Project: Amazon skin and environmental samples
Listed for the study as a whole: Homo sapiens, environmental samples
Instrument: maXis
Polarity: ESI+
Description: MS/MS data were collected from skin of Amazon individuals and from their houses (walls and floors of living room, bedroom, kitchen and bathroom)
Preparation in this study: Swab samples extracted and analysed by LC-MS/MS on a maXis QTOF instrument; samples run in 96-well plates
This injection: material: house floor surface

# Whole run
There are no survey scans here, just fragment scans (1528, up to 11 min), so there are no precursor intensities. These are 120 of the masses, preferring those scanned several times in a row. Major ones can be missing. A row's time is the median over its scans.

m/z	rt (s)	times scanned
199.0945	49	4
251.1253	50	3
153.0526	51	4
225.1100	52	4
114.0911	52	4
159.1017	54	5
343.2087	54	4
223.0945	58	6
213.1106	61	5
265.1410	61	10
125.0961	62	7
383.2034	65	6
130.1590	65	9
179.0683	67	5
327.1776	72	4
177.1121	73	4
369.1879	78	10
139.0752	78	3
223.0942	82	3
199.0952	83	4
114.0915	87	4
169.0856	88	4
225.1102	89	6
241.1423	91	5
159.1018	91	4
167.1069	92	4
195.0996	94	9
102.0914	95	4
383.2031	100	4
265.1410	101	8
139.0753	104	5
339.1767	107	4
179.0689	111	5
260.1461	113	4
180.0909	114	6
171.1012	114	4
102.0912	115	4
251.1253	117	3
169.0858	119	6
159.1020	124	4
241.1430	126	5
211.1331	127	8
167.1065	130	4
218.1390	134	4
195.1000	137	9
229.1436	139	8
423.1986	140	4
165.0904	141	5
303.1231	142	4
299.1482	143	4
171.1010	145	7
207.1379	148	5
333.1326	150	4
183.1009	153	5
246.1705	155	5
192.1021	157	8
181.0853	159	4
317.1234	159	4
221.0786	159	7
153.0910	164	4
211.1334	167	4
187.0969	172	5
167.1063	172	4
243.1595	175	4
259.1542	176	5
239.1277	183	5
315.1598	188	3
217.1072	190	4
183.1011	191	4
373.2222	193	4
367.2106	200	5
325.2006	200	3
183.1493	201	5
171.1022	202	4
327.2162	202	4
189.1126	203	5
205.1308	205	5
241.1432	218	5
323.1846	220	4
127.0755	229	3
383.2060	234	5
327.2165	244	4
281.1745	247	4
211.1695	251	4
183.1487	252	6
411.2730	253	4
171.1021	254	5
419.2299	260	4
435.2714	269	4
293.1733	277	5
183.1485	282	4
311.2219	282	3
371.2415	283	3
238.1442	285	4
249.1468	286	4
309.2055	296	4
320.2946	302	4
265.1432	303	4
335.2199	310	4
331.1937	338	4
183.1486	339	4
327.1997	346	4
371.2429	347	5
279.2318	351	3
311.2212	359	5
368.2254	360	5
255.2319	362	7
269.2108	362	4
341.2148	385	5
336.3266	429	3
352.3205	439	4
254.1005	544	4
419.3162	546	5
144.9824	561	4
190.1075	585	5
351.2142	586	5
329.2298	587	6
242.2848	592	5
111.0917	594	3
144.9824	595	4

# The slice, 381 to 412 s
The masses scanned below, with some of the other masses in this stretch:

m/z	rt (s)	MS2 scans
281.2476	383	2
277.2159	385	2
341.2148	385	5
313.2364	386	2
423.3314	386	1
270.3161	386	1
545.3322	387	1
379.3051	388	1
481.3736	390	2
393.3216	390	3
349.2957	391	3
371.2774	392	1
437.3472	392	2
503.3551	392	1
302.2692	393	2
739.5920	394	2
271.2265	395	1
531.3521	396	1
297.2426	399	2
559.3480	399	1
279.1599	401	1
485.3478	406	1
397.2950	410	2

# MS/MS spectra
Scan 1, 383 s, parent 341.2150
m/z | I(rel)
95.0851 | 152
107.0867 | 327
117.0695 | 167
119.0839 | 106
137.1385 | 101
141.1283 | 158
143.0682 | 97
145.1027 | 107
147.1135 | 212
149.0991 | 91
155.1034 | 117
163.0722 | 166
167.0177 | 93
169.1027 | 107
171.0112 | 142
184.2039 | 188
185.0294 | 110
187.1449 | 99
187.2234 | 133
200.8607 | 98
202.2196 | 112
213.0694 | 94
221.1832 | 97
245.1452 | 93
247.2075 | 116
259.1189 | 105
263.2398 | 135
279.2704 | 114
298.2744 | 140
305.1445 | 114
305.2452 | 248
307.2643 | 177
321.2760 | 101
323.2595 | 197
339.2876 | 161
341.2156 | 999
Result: Best ion formula, uncertain: C19H33O3S+. Much of the strong signal is not assigned to this ion.

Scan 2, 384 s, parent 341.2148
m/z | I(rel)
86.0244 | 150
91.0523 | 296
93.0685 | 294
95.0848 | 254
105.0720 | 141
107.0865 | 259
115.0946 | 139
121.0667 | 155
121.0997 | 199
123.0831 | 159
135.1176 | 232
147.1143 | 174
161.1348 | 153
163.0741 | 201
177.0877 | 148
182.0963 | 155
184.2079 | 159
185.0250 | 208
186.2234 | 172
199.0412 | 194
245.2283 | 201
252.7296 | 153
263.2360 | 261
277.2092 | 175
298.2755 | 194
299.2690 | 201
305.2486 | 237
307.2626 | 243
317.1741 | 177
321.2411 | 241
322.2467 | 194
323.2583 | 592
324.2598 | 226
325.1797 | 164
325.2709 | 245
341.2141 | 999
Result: Small ions: 135.1176 C10H15+, 107.0865 C8H11+, 95.0848 C7H11+, 86.0244 C3H4NO2+.

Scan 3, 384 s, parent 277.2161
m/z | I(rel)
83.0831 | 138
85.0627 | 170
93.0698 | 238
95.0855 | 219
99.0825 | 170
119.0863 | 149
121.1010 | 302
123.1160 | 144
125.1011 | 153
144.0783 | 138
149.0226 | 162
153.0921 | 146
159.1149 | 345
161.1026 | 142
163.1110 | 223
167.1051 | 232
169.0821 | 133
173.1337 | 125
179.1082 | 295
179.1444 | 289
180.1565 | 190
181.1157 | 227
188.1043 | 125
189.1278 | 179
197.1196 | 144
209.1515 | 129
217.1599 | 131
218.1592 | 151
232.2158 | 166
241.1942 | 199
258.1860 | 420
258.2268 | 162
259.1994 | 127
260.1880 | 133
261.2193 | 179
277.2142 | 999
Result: Best ion formula, uncertain: C18H29O2+.

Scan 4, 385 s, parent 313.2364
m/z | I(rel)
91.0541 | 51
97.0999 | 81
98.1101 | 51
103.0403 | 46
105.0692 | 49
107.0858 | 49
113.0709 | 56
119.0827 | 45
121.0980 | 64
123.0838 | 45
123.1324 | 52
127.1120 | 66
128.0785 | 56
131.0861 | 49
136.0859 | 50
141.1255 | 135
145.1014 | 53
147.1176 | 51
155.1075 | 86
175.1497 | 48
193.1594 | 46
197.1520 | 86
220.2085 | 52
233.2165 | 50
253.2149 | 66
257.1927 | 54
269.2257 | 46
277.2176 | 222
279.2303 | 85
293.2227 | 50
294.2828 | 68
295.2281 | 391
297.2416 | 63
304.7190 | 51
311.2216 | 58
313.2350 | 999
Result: Best ion formula, uncertain: C18H33O4+.

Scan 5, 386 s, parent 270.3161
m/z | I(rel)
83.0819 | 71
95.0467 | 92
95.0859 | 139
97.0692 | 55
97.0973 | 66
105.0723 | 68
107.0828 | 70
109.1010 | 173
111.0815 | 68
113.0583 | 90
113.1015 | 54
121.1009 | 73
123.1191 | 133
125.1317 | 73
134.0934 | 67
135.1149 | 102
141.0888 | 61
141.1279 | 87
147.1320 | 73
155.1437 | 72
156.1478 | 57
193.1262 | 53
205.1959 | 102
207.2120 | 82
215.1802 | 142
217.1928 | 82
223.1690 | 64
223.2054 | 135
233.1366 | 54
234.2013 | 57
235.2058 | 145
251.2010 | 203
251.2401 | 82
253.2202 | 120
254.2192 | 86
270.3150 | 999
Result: Best ion formula, uncertain: C18H40N+.

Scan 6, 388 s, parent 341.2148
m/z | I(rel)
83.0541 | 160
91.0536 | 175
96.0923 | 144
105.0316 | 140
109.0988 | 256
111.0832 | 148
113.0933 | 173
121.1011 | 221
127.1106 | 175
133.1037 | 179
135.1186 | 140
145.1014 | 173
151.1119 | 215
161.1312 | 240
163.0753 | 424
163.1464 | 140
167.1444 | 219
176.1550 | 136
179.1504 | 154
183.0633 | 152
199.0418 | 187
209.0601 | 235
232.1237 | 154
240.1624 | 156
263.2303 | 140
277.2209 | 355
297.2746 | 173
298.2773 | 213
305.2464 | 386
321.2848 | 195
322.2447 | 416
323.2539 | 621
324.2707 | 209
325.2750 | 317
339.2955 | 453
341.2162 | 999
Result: Small ions: 121.1011 C9H13+, 91.0536 C7H7+. Commonly read as 91.0536 (benzyl or tropylium), though other structures fit.

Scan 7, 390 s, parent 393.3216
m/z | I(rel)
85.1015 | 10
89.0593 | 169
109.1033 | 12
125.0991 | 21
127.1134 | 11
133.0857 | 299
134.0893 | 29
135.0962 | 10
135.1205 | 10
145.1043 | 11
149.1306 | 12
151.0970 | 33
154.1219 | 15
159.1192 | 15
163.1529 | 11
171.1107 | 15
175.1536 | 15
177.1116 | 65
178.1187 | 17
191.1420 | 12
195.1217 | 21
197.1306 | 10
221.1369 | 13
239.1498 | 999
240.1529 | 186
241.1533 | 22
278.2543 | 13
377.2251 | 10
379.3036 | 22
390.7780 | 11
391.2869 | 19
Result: Likely formula C21H44O6 ([M+H]+, ion C21H45O6+). Likely class: Organooxygen compounds.
Annotated peaks:
  239.1498 = C10H23O6+
Chance of each structure for C21H44O6 [M+H]+:
  2-[2-[2-[2-(2-undecoxyethoxy)ethoxy]ethoxy]ethoxy]ethanol, CCCCCCCCCCCOCCOCCOCCOCCOCCO (0.18)
  CCCCCCCCCC(C)OCCOCCOCCOCCOCCO (0.12)
  none of these (0.70)

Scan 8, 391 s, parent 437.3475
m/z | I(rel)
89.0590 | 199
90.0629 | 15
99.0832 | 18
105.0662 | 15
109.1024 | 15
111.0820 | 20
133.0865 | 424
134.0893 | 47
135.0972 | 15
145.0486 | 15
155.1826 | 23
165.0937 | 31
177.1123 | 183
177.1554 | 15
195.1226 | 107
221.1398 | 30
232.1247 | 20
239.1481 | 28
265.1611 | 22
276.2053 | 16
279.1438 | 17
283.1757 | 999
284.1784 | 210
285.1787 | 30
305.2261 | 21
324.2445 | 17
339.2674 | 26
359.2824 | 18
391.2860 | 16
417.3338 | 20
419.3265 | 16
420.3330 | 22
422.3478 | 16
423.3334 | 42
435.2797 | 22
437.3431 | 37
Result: Likely formula C23H48O7 ([M+H]+, ion C23H49O7+).
Annotated peaks:
  89.0590 = C4H9O2+
  133.0865 = C6H13O3+
  177.1123 = C8H17O4+
  195.1226 = C8H19O5+
  283.1757 = C12H27O7+
  423.3334 = C22H47O7+ (loss of CH2)
  437.3431 = C23H49O7+ (precursor)
Chance of each structure for C23H48O7 [M+H]+:
  CCCCCCCCCC(C)OCCOCCOCCOCCOCCOCCO (in silico) (0.08)
  CCCCCCC(CCCC)OCCOCCOCCOCCOCCOCCO (0.06)
  none of these (0.86)

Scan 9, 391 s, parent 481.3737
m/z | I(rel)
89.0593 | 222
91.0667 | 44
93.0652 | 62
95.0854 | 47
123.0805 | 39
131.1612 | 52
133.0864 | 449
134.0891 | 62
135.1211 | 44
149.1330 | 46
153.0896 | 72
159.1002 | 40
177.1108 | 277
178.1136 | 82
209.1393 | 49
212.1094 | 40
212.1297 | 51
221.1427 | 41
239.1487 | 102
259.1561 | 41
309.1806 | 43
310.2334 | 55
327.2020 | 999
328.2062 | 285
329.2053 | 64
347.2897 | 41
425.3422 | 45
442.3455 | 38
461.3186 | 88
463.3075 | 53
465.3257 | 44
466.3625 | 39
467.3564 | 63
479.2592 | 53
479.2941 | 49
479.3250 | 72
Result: Best ion formula, uncertain: C25H53O8+. Another ion of the same compound would help confirm this.
Annotated peaks:
  89.0593 = C4H9O2+
  95.0854 = C7H11+
  133.0864 = C6H13O3+
  149.1330 = C11H17+
  209.1393 = C9H21O5+
  239.1487 = C10H23O6+
  327.2020 = C14H31O8+
  467.3564 = C24H51O8+ (loss of CH2)

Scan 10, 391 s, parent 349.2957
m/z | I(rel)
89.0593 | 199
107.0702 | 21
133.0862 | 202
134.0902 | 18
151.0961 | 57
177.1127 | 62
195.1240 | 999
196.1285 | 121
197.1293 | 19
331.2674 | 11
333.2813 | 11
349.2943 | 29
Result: Likely formula C19H40O5 ([M+H]+, ion C19H41O5+).
Annotated peaks:
  151.0961 = C6H15O4+
  195.1240 = C8H19O5+
  349.2943 = C19H41O5+ (precursor)
Chance of each structure for C19H40O5 [M+H]+:
  2-[2-[2-(2-undecoxyethoxy)ethoxy]ethoxy]ethanol, CCCCCCCCCCCOCCOCCOCCOCCO (0.07)
  2-[2-[2-(2-undecan-2-yloxyethoxy)ethoxy]ethoxy]ethanol, CCCCCCCCCC(C)OCCOCCOCCOCCO (0.06)
  none of these (0.87)

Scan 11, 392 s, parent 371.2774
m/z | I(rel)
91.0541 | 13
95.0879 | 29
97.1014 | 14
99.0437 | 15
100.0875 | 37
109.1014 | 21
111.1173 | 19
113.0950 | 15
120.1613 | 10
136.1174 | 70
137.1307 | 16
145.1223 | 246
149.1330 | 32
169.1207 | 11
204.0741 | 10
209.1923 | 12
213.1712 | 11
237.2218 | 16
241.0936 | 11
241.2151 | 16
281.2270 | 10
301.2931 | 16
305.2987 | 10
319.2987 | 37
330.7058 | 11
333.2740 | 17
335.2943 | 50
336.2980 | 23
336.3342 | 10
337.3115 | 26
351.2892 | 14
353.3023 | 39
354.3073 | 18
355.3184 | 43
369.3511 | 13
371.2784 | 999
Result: Appears at about the same time as scan 10, and the two masses fit one molecule, C19H40O5, as [M+H]+ there and [M+Na]+ here. That would make the ion C19H40NaO5+.
Annotated peaks:
  91.0541 = C7H7+
  97.1014 = C7H13+
  99.0437 = C5H7O2+
  109.1014 = C8H13+
  111.1173 = C8H15+
  145.1223 = C8H17O2+
  149.1330 = C11H17+
  169.1207 = C8H18NaO2+
  237.2218 = C16H29O+
  241.2151 = C15H29O2+
  371.2784 = C19H40NaO5+ (precursor)

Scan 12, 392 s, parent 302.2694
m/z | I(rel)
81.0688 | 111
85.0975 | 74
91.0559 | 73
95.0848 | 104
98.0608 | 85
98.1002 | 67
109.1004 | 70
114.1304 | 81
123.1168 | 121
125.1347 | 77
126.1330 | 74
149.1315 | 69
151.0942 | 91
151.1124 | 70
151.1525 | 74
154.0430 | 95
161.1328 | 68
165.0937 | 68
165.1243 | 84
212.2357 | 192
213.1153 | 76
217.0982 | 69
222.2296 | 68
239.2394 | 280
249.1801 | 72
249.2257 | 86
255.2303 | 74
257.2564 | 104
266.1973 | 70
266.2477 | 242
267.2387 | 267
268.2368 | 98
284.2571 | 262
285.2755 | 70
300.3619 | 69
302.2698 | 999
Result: Best ion formula, uncertain: C17H36NO3+. This scan alone may not settle the call.

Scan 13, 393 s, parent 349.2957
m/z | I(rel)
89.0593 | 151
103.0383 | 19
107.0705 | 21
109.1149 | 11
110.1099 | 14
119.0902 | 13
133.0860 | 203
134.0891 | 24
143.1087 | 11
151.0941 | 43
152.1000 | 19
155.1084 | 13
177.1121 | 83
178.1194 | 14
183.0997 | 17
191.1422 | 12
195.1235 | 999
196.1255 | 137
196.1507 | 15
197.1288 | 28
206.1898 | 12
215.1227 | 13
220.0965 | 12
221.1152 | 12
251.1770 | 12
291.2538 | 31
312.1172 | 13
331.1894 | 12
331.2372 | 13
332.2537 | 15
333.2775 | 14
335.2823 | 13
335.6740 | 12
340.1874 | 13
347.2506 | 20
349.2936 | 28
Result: Likely formula C19H40O5 ([M+H]+, ion C19H41O5+). Likely class: Organooxygen compounds.
Annotated peaks:
  195.1235 = C8H19O5+
  349.2936 = C19H41O5+ (precursor)
Chance of each structure for C19H40O5 [M+H]+:
  2-[2-[2-(2-undecoxyethoxy)ethoxy]ethoxy]ethanol, CCCCCCCCCCCOCCOCCOCCOCCO (0.07)
  2-[2-[2-(2-undecan-2-yloxyethoxy)ethoxy]ethoxy]ethanol, CCCCCCCCCC(C)OCCOCCOCCOCCO (0.06)
  none of these (0.87)

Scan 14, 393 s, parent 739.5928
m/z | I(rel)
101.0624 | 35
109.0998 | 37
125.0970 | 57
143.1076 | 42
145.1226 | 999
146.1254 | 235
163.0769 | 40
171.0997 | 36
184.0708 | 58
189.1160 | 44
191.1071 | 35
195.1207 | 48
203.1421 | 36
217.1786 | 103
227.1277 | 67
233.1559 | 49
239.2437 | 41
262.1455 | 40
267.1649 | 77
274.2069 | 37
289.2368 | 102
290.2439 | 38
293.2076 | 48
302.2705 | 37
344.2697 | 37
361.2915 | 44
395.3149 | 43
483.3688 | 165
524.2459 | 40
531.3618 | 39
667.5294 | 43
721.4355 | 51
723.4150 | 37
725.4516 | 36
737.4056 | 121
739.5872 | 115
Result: Small ions: 145.1226 C8H17O2+, 125.0970 C8H13O+.

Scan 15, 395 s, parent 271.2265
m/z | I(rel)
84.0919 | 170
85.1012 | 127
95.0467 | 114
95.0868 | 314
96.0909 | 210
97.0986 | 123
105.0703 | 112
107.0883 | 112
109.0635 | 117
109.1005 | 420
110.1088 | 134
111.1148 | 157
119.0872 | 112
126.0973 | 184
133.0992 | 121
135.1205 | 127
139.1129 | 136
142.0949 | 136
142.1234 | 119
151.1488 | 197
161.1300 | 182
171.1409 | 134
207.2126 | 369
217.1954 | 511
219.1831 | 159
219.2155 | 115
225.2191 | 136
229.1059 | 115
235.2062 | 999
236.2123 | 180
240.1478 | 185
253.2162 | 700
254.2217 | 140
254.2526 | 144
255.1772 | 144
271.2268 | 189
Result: Composition C16H31O3+; not identified further.

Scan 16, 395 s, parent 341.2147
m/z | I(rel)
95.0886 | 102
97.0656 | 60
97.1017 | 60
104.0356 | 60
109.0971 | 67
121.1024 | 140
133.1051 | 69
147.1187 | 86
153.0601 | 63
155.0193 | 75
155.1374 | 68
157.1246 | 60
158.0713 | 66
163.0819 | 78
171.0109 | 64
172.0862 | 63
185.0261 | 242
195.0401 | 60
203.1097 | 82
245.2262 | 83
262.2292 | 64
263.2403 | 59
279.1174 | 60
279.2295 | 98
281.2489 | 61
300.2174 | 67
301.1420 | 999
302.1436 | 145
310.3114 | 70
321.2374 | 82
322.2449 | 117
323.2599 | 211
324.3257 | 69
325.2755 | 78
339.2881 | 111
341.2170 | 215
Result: Small ions: 97.1017 C7H13+, 97.0656 C6H9O+.

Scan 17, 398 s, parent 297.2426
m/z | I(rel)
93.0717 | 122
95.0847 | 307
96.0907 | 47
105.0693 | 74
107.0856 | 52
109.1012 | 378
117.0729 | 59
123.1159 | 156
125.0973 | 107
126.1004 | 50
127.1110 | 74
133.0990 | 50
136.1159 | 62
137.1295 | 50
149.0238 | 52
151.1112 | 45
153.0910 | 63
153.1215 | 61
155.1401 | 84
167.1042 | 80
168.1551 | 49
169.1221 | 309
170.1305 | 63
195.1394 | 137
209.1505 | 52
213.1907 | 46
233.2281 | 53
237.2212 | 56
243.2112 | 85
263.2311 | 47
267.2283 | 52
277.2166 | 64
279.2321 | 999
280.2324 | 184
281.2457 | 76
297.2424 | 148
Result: Composition C18H33O3+; not identified further.
Annotated peaks:
  95.0847 = C7H11+
  105.0693 = C8H9+
  107.0856 = C8H11+
  109.1012 = C8H13+
  123.1159 = C9H15+
  127.1110 = C8H15O+
  151.1112 = C10H15O+
  153.0910 = C9H13O2+
  169.1221 = C10H17O2+
  237.2212 = C16H29O+ (loss of C2H4O2)
  243.2112 = C18H27+ (loss of 3 H2O)
  279.2321 = C18H31O2+ (loss of H2O)
  297.2424 = C18H33O3+ (precursor)

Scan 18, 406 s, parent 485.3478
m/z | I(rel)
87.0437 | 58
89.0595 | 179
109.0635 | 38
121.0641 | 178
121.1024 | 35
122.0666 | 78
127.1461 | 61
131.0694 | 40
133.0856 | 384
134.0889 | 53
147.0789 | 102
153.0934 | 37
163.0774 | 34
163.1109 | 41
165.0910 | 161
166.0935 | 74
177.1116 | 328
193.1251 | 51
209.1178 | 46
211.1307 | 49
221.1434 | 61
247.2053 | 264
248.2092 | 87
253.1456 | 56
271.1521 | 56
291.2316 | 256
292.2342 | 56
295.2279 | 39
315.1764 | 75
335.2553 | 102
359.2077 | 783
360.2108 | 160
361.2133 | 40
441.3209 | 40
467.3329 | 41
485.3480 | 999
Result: Likely formula C27H48O7 ([M+H]+, ion C27H49O7+).
Annotated peaks:
  87.0437 = C4H7O2+
  121.0641 = C8H9O+
  131.0694 = C6H11O3+
  163.1109 = C11H15O+
  165.0910 = C10H13O2+
  209.1178 = C12H17O3+
  247.2053 = C17H27O+
  291.2316 = C19H31O2+
  295.2279 = C18H31O3+
  359.2077 = C18H31O7+
  441.3209 = C25H45O6+ (loss of C2H4O)
  485.3480 = C27H49O7+ (precursor)
Chance of each structure for C27H48O7 [M+H]+:
  CCCCCCC(C)(C)c1ccc(OCCOCCOCCOCCOCCOCCO)cc1 (0.51)
  CCCCCCCCCc1ccc(OCCOCCOCCOCCOCCOCCO)cc1 (0.04)
  none of these (0.45)

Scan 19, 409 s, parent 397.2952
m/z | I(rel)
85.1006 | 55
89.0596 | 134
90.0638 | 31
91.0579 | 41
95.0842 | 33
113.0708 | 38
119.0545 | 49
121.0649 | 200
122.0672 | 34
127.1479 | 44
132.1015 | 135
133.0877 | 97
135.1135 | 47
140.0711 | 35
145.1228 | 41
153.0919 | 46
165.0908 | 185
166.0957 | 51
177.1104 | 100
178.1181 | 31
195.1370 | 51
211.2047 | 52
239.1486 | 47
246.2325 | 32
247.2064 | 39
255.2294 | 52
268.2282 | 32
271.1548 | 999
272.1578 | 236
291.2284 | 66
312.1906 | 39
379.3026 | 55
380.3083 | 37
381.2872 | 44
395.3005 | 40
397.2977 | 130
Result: Tentatively CCCCCCC(C)(C)c1ccc(OCCOCCOCCOCCO)cc1 or a related isomer (C23H40O5, [M+H]+).
Annotated peaks:
  85.1006 = C6H13+
  121.0649 = C8H9O+
  127.1479 = C9H19+
  145.1228 = C8H17O2+
  153.0919 = C9H13O2+
  165.0908 = C10H13O2+
  195.1370 = C12H19O2+
  211.2047 = C14H27O+
  271.1548 = C14H23O5+
  397.2977 = C23H41O5+ (precursor)
Chance of each structure for C23H40O5 [M+H]+:
  CCCCCCC(C)(C)c1ccc(OCCOCCOCCOCCO)cc1 (0.38)
  CCCC(C)(CC(C)C)c1ccc(OCCOCCOCCOCCO)cc1 (0.05)
  CCC(C)CCC(CC)c1ccc(OCCOCCOCCOCCO)cc1 (0.04)
  none of these (0.53)

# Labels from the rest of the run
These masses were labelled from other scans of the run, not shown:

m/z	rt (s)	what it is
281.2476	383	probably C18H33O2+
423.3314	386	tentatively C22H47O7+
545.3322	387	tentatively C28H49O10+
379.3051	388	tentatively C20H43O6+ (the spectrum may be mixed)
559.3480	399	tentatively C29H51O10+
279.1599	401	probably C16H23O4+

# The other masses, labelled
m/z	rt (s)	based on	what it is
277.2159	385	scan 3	tentatively C18H29O2+
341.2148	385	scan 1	tentatively C19H33O3S+ (the spectrum may be mixed)
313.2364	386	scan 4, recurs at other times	tentatively C18H33O4+ (perhaps background, or a peak's tail)
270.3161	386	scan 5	tentatively C18H40N+
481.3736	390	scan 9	tentatively C25H53O8+
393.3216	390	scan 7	probably C21H44O6 [M+H]+
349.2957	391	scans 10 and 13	probably C19H40O5 [M+H]+
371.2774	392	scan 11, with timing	probably [M+Na]+ of the molecule that gives 349.2957 (C19H40O5)
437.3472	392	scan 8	probably C23H48O7 [M+H]+
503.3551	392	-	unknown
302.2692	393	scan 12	tentatively C17H36NO3+
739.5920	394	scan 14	unknown
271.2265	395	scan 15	probably C16H31O3+
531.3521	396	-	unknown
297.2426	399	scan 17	C18H33O3+
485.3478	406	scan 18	probably C27H48O7 [M+H]+
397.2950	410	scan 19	tentatively CCCCCCC(C)(C)c1ccc(OCCOCCOCCOCCO)cc1 or an isomer, C23H40O5 [M+H]+, usually a lab contaminant

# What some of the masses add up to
- At 391 s, 2 masses probably come from one molecule, C19H40O5: 349.2957 [M+H]+ and 371.2774 [M+Na]+.